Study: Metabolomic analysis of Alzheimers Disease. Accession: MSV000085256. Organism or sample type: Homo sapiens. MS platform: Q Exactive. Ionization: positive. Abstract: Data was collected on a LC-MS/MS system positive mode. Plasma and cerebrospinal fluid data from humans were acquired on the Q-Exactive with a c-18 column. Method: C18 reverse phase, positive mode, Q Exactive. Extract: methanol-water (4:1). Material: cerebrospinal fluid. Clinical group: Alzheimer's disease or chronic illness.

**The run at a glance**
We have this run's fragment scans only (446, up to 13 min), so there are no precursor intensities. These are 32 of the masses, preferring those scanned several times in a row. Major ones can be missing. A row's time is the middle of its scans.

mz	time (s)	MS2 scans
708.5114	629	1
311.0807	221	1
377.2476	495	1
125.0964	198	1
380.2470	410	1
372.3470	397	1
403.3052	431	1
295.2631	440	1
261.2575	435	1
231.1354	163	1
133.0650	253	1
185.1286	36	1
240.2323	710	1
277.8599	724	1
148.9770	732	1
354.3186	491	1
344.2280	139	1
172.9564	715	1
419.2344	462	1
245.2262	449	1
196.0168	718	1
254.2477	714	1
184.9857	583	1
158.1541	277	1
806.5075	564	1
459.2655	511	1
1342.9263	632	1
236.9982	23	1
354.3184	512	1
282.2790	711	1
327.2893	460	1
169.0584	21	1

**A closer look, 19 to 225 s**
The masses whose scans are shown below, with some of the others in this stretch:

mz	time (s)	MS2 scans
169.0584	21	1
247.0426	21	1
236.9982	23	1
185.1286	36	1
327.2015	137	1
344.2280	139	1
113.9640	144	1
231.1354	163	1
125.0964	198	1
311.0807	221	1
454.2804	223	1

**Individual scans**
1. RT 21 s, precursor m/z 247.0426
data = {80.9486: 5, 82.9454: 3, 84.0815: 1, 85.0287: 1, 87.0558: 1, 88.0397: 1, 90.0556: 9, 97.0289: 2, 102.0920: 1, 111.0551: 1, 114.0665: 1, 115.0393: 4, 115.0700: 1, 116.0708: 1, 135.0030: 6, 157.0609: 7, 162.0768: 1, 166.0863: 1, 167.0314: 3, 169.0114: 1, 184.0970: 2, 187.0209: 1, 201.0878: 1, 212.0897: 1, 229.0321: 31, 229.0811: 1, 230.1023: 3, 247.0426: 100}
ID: Likely formula C7H12O8 ([M+Na]+, ion C7H12NaO8+).
Possible structures for C7H12O8 [M+Na]+ (probability): 2,3,4,5,6-pentahydroxy-7-oxoheptanoic acid, O=CC(O)C(O)C(O)C(O)C(O)C(=O)O: 6% | 2,3-dihydroxy-3-(3,4,5-trihydroxyoxolan-2-yl)propanoic acid, O=C(O)C(O)C(O)C1OC(O)C(O)C1O: 6% | O=C(O)OCC1OC(O)C(O)C(O)C1O: 5% | O=C(O)C(O)C1OC(O)C(O)C(O)C1O (in silico): 3% | not listed: 80%
Peak formulas, by exact mass: 247.0426 C7H12NaO8+ (precursor) | 229.0321 C7H10NaO7+ (loss of H2O) | 167.0314 C6H8NaO4+ (loss of CH4O4) | 115.0393 C5H7O3+ (loss of C2H5NaO5) | 97.0289 C5H5O2+

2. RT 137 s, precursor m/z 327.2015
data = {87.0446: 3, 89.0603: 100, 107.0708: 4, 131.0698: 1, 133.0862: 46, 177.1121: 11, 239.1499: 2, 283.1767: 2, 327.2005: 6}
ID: heptaethylene glycol, OCCOCCOCCOCCOCCOCCOCCO; C14H30O8, [M+H]+. No standard was run.
Possible structures for C14H30O8 [M+H]+ (probability): heptaethylene glycol, OCCOCCOCCOCCOCCOCCOCCO: 98% | not listed: 2%
Peak formulas, by exact mass: 327.2005 C14H31O8+ (precursor) | 177.1121 C8H17O4+ (piece *CCOCCOCCOCCO) | 133.0862 C6H13O3+ (piece *CCOCCOCCO) | 89.0603 C4H9O2+ (piece *CCOCCO)

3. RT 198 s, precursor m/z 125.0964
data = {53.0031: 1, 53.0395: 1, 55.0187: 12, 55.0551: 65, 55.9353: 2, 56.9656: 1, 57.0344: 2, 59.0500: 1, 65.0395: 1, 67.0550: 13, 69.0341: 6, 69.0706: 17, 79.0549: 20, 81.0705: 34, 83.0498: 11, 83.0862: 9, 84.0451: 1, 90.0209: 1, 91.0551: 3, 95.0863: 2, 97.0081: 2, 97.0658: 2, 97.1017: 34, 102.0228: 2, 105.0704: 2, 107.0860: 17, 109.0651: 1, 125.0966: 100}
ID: Composition C8H13O+; not identified further.
Peak formulas, by exact mass: 125.0966 C8H13O+ (precursor) | 107.0860 C8H11+ (loss of H2O) | 97.1017 C7H13+ (loss of CO) | 91.0551 C7H7+ | 83.0862 C6H11+ (loss of C2H2O) | 83.0498 C5H7O+ (loss of C3H6) | 81.0705 C6H9+ (loss of C2H4O) | 79.0549 C6H7+ (loss of C2H6O) | 69.0706 C5H9+ (loss of C3H4O) | 69.0341 C4H5O+ (loss of C4H8) | 67.0550 C5H7+ (loss of C3H6O) | 55.0551 C4H7+ (loss of C4H6O) | 55.0187 C3H3O+ (loss of C5H10)

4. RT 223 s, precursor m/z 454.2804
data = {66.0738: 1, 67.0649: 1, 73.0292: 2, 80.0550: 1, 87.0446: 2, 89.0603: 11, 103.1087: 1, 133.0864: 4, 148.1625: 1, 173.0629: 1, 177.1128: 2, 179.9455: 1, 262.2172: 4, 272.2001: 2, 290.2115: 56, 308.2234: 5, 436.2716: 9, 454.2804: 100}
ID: Composition C24H40NO7+; not identified further.
Peak formulas, by exact mass: 454.2804 C24H40NO7+ (precursor) | 436.2716 C24H38NO6+ (loss of H2O) | 308.2234 C18H30NO3+ (loss of C6H10O4) | 290.2115 C18H28NO2+ (loss of C6H12O5) | 262.2172 C17H28NO+ (loss of C7H12O6) | 73.0292 C3H5O2+

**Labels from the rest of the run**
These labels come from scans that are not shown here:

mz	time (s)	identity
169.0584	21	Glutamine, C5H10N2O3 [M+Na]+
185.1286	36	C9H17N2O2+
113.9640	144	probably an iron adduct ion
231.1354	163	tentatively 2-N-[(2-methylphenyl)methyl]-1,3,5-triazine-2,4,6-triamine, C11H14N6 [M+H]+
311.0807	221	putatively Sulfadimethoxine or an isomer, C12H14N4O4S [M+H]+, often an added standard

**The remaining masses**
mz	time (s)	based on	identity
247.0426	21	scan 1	probably C7H12O8 [M+Na]+
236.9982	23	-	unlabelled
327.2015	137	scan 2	heptaethylene glycol, C14H30O8 [M+H]+, usually a lab contaminant
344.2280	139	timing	probably [M+NH4]+ of the molecule that gives 327.2015 (heptaethylene glycol), usually a lab contaminant
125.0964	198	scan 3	C8H13O+
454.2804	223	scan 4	C24H40NO7+

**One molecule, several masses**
- At 137 s, 2 masses probably come from one molecule, heptaethylene glycol (C14H30O8), usually a lab contaminant: 327.2015 [M+H]+ and 344.2280 [M+NH4]+.